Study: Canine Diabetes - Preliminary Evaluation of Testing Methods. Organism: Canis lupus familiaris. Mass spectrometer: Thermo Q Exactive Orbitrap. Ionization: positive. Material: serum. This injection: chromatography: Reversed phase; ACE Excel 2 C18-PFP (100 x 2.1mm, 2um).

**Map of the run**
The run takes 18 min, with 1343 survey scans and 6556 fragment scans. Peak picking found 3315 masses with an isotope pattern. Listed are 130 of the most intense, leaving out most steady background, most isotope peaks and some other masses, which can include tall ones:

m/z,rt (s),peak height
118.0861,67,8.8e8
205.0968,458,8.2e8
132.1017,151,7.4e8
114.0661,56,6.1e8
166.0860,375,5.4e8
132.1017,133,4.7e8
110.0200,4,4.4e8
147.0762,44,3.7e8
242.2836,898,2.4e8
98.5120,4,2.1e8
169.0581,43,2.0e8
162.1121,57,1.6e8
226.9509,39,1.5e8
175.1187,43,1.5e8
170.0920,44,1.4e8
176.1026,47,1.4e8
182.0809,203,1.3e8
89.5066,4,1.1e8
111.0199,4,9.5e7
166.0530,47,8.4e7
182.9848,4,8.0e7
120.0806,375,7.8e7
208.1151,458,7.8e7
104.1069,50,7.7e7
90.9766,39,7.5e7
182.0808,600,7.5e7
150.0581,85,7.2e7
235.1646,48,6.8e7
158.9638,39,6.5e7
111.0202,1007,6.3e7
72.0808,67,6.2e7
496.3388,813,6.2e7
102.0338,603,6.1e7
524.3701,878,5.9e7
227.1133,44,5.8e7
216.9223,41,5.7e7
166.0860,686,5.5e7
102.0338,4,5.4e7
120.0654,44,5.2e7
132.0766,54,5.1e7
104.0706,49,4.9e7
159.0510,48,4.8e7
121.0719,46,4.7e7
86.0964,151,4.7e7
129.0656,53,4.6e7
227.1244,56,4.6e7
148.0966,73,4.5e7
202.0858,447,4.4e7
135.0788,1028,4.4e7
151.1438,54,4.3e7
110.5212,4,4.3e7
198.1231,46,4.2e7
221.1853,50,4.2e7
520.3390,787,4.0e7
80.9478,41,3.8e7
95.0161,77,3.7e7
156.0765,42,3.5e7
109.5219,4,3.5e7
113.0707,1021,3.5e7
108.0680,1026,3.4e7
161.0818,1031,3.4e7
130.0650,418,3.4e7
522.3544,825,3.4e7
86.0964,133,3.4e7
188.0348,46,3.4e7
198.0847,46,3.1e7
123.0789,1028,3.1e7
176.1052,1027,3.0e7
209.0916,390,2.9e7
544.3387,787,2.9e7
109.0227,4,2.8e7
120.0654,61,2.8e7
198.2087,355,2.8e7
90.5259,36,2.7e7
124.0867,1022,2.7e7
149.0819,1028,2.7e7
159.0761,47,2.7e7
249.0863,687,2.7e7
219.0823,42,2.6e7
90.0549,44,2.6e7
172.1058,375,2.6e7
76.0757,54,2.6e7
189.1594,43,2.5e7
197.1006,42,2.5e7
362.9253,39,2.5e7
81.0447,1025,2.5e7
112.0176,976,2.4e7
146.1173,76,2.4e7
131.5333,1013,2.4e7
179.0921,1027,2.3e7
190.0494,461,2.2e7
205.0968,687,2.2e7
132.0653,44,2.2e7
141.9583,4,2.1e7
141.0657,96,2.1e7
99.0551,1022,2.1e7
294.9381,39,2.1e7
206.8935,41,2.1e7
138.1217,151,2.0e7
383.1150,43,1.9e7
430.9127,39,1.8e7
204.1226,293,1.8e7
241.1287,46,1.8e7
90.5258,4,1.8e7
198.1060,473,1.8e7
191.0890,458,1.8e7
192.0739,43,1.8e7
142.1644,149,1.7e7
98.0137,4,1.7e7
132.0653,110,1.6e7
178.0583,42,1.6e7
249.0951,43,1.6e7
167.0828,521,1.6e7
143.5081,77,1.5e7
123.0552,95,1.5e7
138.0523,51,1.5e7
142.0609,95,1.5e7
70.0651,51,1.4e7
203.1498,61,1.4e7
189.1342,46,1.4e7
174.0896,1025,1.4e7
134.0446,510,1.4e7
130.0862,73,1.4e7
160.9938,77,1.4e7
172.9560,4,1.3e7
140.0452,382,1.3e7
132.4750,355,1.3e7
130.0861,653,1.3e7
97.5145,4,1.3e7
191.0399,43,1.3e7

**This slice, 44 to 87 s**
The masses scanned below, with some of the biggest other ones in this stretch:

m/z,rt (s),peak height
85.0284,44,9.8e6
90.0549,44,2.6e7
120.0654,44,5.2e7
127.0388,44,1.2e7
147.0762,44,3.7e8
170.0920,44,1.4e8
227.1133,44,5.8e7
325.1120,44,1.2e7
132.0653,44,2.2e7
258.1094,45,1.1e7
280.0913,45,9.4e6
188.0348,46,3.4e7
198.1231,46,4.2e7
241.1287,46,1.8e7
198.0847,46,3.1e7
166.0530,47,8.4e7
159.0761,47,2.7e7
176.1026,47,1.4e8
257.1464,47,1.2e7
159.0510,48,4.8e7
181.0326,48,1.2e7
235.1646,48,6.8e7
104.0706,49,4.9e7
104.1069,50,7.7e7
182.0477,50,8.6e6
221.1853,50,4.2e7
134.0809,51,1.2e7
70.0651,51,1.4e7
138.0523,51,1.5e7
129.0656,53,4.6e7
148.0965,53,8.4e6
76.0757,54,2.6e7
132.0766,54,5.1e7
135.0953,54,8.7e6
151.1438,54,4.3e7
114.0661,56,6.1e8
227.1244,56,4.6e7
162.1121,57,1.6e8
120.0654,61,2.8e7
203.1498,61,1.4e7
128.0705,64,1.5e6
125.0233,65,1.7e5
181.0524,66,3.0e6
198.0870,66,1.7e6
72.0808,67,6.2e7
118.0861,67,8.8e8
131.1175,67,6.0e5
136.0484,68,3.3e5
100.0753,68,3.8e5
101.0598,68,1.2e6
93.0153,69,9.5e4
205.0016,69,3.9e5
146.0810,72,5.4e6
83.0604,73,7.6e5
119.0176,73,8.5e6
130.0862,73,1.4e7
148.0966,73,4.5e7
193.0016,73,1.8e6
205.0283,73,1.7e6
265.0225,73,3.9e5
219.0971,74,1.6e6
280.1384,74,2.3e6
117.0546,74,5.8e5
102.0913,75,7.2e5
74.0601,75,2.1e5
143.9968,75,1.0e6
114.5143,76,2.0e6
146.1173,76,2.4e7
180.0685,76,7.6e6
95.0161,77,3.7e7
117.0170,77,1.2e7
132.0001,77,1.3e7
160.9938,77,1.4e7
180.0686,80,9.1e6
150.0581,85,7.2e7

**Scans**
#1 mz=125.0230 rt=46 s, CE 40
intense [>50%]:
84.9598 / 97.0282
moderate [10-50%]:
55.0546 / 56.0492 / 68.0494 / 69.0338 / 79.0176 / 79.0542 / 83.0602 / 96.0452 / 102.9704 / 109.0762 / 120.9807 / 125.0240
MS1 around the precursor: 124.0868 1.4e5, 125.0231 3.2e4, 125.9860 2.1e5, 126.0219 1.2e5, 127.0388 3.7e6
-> Best ion formula, uncertain: C6H5O3+. Some main peaks are unassigned, so the spectrum may be mixed. The spectrum may be mixed.

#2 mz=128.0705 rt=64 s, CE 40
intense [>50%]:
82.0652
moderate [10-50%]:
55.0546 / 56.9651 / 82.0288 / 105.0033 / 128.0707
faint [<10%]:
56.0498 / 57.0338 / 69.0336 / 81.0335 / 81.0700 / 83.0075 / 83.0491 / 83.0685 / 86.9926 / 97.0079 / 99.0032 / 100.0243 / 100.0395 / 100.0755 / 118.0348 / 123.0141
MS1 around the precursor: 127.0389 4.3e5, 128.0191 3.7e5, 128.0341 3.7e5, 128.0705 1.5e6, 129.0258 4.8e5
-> Ion formula C6H10NO2+; adduct and structure open.
Fragment ions:
  128.0707 C6H10NO2+ (precursor)
  100.0755 C5H10NO+ (CO lost)
  83.0491 C5H7O+ (CH3NO lost)
  82.0652 C5H8N+ (CH2O2 lost)
  82.0288 C4H4NO+ (C2H6O lost)
  69.0336 C4H5O+ (C2H5NO lost)
  56.0498 C3H6N+ (C3H4O2 lost)
  55.0546 C4H7+ (C2H3NO2 lost)

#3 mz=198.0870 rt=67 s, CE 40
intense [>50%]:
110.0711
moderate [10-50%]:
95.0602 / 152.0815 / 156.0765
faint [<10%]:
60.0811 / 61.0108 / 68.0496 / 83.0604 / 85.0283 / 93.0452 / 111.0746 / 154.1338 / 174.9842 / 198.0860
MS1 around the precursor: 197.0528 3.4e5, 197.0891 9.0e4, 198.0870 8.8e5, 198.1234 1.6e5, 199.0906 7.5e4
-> C8H11N3O3, seen as [M+H]+. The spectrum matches N-Acetylhistidine, C(c1cnc[nH]1)C(NC(C)=O)C(=O)O (MSI level 2).
Fragment ions:
  198.0860 C8H12N3O3+ (precursor)
  156.0765 C6H10N3O2+ (C2H2O lost)
  152.0815 C7H10N3O+ (CH2O2 lost)
  110.0711 C5H8N3+ histidine immonium
  95.0602 C5H7N2+
  93.0452 C5H5N2+
  83.0604 C4H7N2+ (*Cc1cnc[nH]1)

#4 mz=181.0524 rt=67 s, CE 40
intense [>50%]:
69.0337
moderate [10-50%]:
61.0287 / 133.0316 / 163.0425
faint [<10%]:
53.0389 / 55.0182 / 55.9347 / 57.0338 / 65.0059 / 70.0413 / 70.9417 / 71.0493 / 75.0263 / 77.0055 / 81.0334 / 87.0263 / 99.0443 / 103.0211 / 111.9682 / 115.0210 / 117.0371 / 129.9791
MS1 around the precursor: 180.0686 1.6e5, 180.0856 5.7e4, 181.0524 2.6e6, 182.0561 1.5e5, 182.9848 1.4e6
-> Likely formula C6H12O4S ([M+H]+, ion C6H13O4S+).
Fragment ions:
  163.0425 C6H11O3S+ (H2O lost)
  133.0316 C5H9O2S+ (CH4O2 lost)
  103.0211 C4H7OS+ (C2H6O3 lost)
  87.0263 C4H7S+ (C2H6O4 lost)
  81.0334 C5H5O+
  77.0055 C2H5OS+
  75.0263 C3H7S+
  71.0493 C4H7O+
  69.0337 C4H5O+
  65.0059 CH5OS+
  61.0287 C2H5O2+
  57.0338 C3H5O+
  55.0182 C3H3O+
Candidates for C6H12O4S [M+H]+, with the chance of each:
  C[S+]([O-])C=CC(O)C(O)CO (in silico) 7%
  5-(hydroxymethyl)-3-methylsulfanyloxolane-2,4-diol, CSC1C(O)OC(CO)C1O 4%
  2-(hydroxymethyl)-4-methylsulfanyloxolane-3,4-diol, CSC1(O)COC(CO)C1O 3%
  none of these 86%

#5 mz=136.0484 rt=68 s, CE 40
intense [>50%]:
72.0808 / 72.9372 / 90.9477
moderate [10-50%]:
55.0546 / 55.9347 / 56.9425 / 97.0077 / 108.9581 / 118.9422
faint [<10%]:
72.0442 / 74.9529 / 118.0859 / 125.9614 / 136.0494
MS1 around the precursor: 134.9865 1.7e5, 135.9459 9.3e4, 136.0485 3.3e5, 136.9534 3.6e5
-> No confident match or formula.

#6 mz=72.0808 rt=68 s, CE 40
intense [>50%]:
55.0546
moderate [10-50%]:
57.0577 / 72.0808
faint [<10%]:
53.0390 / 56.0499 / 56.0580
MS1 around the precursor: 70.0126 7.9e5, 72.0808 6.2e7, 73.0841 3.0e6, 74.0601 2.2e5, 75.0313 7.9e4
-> Ion formula C4H10N+; adduct and structure open.
Fragment ions:
  72.0808 C4H10N+ (precursor)
  56.0499 C3H6N+ (CH4 lost)
  55.0546 C4H7+ (NH3 lost)

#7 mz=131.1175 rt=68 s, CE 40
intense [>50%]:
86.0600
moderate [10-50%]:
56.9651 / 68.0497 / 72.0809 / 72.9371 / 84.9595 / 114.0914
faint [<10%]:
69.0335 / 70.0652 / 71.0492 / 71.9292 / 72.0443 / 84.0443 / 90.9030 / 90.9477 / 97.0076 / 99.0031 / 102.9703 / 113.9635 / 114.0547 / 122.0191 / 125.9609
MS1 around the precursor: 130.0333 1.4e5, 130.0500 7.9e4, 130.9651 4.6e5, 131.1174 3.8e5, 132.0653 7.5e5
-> Likely formula C6H14N2O ([M+H]+, ion C6H15N2O+).
Fragment ions:
  114.0914 C6H12NO+ (NH3 lost)
  86.0600 C4H8NO+ (C2H7N lost)
  72.0809 C4H10N+ (C2H5NO lost)
  72.0443 C3H6NO+ (C3H9N lost)
  68.0497 C4H6N+
Candidates for C6H14N2O [M+H]+, with the chance of each:
  N-acetylputrescine, CC(=O)NCCCCN 28%
  none of these 72%

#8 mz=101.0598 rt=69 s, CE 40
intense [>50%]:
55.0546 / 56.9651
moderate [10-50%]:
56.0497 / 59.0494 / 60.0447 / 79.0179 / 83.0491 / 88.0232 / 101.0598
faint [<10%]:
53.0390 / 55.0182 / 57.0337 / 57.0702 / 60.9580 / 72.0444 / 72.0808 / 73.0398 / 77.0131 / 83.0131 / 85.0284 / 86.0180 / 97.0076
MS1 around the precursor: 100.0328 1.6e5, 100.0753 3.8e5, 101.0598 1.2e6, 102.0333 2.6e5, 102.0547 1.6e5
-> Likely formula C5H8O2 ([M+H]+, ion C5H9O2+).
Fragment ions:
  101.0598 C5H9O2+ (precursor)
  85.0284 C4H5O2+ (CH4 lost)
  83.0491 C5H7O+ (H2O lost)
  59.0494 C3H7O+ (C2H2O lost)
  57.0337 C3H5O+ (C2H4O lost)
  55.0546 C4H7+ (CH2O2 lost)
  55.0182 C3H3O+ (C2H6O lost)
Candidates for C5H8O2 [M+H]+, with the chance of each:
  5-valerolactone, O=C1CCCCO1 46%
  4-pentenoic acid, C=CCCC(=O)O 5%
  Gamma-Valerolactone, CC1CCC(=O)O1 5%
  Glutaraldehyde, O=CCCCC=O 3%
  none of these 41%

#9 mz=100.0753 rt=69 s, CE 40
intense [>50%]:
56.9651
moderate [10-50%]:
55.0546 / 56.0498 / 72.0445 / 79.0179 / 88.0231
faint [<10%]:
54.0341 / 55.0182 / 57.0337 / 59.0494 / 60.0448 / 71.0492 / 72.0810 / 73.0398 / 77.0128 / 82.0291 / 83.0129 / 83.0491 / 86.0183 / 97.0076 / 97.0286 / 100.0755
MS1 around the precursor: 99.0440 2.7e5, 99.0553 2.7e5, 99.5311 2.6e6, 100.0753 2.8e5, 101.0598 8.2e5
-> Unknown. The spectrum may be mixed.

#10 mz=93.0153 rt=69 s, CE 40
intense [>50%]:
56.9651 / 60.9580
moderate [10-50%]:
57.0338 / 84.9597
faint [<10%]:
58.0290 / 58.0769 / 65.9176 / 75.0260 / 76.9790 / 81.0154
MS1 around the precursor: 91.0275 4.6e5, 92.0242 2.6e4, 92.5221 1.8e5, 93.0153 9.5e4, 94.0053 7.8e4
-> Reads as inorganic or metal-containing ion. The spectrum may be mixed.

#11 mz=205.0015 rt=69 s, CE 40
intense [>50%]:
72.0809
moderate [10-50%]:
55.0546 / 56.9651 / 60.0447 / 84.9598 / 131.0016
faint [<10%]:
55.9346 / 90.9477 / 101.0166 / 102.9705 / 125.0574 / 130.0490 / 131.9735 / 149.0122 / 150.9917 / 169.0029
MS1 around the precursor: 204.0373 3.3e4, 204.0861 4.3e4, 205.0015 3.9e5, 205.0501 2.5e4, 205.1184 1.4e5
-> Losses from the precursor: C2H2O3 to 131.0016.

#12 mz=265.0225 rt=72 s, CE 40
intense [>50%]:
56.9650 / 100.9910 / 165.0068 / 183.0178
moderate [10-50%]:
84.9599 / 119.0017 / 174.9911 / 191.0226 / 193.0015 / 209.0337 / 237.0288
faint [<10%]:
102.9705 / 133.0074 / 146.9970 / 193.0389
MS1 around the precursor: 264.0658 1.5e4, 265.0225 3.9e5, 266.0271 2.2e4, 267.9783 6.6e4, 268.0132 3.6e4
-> Losses from the precursor: CO to 237.0288, C2H2O3 to 191.0226, C6H12O6 to 84.9599.

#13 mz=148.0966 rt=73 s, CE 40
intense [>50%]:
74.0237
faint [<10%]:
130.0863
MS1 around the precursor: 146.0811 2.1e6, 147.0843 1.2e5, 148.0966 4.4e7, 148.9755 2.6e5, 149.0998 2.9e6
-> Ion formula C6H14NO3+; adduct and structure open.
Fragment ions:
  74.0237 C2H4NO2+ (C4H10O lost)

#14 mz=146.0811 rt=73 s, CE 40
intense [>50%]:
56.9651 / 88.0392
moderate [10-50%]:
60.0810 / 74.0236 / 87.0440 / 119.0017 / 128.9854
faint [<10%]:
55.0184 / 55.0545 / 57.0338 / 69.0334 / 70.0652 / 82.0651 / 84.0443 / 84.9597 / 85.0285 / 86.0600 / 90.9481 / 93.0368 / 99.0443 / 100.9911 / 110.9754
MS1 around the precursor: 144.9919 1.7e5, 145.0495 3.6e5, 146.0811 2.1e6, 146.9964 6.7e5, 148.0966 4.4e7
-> Ion formula C6H12NO3+; adduct and structure open.
Fragment ions:
  88.0392 C3H6NO2+ (C3H6O lost)
  87.0440 C4H7O2+ (C2H5NO lost)
  86.0600 C4H8NO+ (C2H4O2 lost)
  85.0285 C4H5O2+ (C2H7NO lost)
  84.0443 C4H6NO+ (C2H6O2 lost)
  74.0236 C2H4NO2+ (C4H8O lost)
  70.0652 C4H8N+ (C2H4O3 lost)
  69.0334 C4H5O+ (C2H7NO2 lost)
  60.0810 C3H10N+ (C3H2O3 lost)
  55.0545 C4H7+ (C2H5NO3 lost)

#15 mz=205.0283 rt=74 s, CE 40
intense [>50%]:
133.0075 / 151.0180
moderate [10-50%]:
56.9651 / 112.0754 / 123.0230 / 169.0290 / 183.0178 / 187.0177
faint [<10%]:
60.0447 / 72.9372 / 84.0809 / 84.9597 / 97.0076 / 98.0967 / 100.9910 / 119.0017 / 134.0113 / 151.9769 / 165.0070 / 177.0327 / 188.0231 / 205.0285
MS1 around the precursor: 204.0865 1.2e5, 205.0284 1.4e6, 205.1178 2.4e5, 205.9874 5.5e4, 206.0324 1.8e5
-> Losses from the precursor: H2O to 187.0177.

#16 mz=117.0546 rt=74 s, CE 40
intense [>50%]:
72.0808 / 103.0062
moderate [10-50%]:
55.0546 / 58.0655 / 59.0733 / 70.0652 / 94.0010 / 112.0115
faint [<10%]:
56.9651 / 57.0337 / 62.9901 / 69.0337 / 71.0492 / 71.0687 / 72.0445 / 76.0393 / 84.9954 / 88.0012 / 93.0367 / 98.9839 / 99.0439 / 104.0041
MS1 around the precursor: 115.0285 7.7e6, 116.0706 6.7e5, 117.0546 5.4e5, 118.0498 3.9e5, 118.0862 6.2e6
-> Not annotated. The spectrum may be mixed.

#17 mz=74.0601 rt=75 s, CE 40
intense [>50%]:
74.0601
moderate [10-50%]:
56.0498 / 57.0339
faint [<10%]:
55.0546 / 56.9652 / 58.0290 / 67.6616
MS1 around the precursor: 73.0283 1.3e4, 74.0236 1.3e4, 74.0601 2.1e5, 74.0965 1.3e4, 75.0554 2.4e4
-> Likely formula C3H7NO ([M+H]+, ion C3H8NO+).
Fragment ions:
  74.0601 C3H8NO+ (precursor)
  58.0290 C2H4NO+ (CH4 lost)
  57.0339 C3H5O+ (NH3 lost)
  56.0498 C3H6N+ (H2O lost)
Candidates for C3H7NO [M+H]+, with the chance of each:
  Aminoacetone, CC(=O)CN 43%
  Propanamide, CCC(N)=O 4%
  3-Aminopropanal, NCCC=O 3%
  none of these 50%

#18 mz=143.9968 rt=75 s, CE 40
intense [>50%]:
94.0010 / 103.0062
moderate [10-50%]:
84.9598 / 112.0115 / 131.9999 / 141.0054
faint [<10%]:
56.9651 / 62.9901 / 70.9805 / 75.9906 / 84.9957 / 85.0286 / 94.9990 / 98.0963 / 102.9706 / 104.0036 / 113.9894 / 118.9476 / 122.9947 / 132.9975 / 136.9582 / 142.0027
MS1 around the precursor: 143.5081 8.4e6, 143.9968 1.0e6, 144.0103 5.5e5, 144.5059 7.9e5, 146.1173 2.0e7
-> Reads as inorganic or metal-containing ion. This scan alone may not settle the call. The spectrum may be mixed.

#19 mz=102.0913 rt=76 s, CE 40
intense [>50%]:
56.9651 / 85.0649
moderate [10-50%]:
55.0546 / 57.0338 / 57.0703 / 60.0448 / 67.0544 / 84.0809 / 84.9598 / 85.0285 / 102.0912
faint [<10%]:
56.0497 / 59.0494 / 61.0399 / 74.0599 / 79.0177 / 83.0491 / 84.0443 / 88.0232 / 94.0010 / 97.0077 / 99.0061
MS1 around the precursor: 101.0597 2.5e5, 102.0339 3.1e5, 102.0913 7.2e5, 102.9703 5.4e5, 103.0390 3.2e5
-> Best ion formula, uncertain: C5H12NO+. The call may need more than this one scan.
Fragment ions:
  102.0912 C5H12NO+ (precursor)
  85.0649 C5H9O+ (NH3 lost)
  84.0809 C5H10N+ (H2O lost)
  74.0599 C3H8NO+ (C2H4 lost)
  67.0544 C5H7+ (H2O + NH3 lost)
  60.0448 C2H6NO+ (C3H6 lost)
  57.0703 C4H9+ (CH3NO lost)
  57.0338 C3H5O+ (C2H7N lost)
  56.0497 C3H6N+ (C2H6O lost)
  55.0546 C4H7+ (CH5NO lost)

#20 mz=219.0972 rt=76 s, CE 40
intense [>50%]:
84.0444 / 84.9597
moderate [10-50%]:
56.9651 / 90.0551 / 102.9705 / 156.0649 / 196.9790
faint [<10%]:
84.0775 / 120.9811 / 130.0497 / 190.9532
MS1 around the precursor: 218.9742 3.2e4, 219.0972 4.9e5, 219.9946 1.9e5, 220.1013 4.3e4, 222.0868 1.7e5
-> Best ion formula, uncertain: C8H15N2O5+. The call may need more than this one scan. Some main peaks are unassigned, so the spectrum may be mixed.

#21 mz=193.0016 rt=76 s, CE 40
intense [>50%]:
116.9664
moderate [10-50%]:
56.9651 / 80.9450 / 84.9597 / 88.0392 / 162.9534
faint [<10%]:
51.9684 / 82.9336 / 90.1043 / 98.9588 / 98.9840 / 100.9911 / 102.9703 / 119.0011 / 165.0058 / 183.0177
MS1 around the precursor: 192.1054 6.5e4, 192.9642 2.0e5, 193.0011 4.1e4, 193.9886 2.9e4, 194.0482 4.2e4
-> Reads as inorganic or metal-containing ion. The spectrum may be mixed.

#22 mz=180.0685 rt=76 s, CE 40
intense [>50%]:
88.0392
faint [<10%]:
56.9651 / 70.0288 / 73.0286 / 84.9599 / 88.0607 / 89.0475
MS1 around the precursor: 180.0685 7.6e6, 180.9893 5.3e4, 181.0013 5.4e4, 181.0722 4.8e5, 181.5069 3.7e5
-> Tentatively S-Propylcysteine sulphoxide, CCC[S+]([O-])CC(N)C(=O)O (C6H13NO3S, [M+H]+).
Fragment ions:
  88.0392 C3H6NO2+ (C3H8OS lost)
Candidates for C6H13NO3S [M+H]+, with the chance of each:
  S-Propylcysteine sulphoxide, CCC[S+]([O-])CC(N)C(=O)O 58%
  none of these 42%

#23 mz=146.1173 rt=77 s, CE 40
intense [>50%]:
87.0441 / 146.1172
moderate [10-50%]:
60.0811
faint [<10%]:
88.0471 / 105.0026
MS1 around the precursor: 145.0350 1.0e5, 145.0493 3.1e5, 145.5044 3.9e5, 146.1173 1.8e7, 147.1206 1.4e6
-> Ion formula C7H16NO2+; adduct and structure open.
Fragment ions:
  146.1172 C7H16NO2+ (precursor)
  87.0441 C4H7O2+ (C3H9N lost)
  60.0811 C3H10N+ (C4H6O2 lost)

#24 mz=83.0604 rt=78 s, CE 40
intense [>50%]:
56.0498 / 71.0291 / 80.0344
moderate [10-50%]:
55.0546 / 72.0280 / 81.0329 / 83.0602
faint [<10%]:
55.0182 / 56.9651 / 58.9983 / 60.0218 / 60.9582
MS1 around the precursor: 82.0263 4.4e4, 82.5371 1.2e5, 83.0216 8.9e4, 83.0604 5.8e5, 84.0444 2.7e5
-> Likely formula C4H6N2 ([M+H]+, ion C4H7N2+).

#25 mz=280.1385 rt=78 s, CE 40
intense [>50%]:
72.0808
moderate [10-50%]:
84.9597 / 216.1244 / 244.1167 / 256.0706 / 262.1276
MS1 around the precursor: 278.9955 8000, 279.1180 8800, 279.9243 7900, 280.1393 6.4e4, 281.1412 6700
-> Likely formula C11H21NO7 ([M+H]+, ion C11H22NO7+).

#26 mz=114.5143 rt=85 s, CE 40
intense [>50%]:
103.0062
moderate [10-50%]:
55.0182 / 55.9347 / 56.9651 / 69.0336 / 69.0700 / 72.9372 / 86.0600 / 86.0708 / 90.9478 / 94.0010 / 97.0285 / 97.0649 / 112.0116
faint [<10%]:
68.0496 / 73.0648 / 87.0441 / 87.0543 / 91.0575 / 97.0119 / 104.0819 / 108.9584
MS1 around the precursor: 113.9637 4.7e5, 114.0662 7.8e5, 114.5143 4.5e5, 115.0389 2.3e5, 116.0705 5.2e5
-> No confident match or formula. The spectrum may be mixed.

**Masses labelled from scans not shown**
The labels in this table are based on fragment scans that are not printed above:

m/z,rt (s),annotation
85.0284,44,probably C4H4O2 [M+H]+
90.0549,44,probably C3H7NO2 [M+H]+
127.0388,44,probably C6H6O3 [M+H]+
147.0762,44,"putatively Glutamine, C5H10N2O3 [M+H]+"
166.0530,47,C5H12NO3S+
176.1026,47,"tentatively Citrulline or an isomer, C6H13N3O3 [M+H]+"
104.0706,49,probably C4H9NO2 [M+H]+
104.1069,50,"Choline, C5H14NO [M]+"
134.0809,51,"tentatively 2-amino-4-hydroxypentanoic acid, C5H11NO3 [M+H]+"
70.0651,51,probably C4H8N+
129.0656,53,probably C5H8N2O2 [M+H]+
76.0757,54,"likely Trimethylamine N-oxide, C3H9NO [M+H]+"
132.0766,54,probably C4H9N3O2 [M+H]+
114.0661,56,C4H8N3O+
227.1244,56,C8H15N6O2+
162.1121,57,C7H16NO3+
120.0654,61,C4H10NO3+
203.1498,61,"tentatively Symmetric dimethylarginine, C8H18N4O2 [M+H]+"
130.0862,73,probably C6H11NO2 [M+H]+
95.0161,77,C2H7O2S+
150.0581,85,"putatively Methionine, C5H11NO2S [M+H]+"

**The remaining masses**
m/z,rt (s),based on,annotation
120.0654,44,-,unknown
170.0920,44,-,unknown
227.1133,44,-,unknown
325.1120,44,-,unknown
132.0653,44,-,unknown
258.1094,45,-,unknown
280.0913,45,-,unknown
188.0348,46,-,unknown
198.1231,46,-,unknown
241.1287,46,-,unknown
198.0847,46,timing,probably [M+Na]+ of the molecule that gives 176.1026 (tentatively Citrulline or an isomer)
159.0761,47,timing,probably [M+H-NH3]+ of the molecule that gives 176.1026 (tentatively Citrulline or an isomer)
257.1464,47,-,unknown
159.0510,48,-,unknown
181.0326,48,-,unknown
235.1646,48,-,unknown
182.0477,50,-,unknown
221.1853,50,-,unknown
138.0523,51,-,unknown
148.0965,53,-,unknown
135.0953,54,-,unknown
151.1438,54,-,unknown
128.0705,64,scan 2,C6H10NO2+
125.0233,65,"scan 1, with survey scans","probably an isotope peak of 123.0258, and not the ion that its scan alone suggests"
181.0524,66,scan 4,probably C6H12O4S [M+H]+
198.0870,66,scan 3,"putatively N-Acetylhistidine, C8H11N3O3 [M+H]+"
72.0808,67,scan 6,C4H10N+
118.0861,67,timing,probably [M+NH4]+ of the molecule that gives 101.0598 (C5H8O2)
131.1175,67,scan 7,probably C6H14N2O [M+H]+
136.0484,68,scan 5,unknown
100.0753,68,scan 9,unknown
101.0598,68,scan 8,probably C5H8O2 [M+H]+
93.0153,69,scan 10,probably an inorganic or metal-containing ion
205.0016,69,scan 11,unknown
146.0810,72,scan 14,C6H12NO3+
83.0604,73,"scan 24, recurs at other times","probably C4H6N2 [M+H]+ (perhaps background, or a peak's tail)"
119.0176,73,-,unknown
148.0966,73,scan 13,C6H14NO3+
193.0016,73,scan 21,probably an inorganic or metal-containing ion
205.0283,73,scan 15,unknown
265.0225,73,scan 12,unknown
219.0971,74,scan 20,tentatively C8H15N2O5+ (the spectrum may be mixed)
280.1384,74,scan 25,probably C11H21NO7 [M+H]+
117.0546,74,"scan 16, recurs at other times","unknown (perhaps background, or a peak's tail)"
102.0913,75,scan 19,tentatively C5H12NO+
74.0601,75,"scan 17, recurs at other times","probably C3H7NO [M+H]+ (perhaps background, or a peak's tail)"
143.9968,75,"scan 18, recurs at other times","probably an inorganic or metal-containing ion (perhaps background, or a peak's tail)"
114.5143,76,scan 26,unknown
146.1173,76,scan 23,C7H16NO2+
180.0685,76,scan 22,"tentatively S-Propylcysteine sulphoxide, C6H13NO3S [M+H]+"
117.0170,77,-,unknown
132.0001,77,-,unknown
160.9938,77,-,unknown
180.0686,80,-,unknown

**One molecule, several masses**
- At 47 s, 3 masses probably come from one molecule, tentatively Citrulline or an isomer (C6H13N3O3): 176.1026 [M+H]+, 198.0847 [M+Na]+ and 159.0761 [M+H-NH3]+.
- At 68 s, 2 masses probably come from one molecule, C5H8O2: 101.0598 [M+H]+ and 118.0861 [M+NH4]+.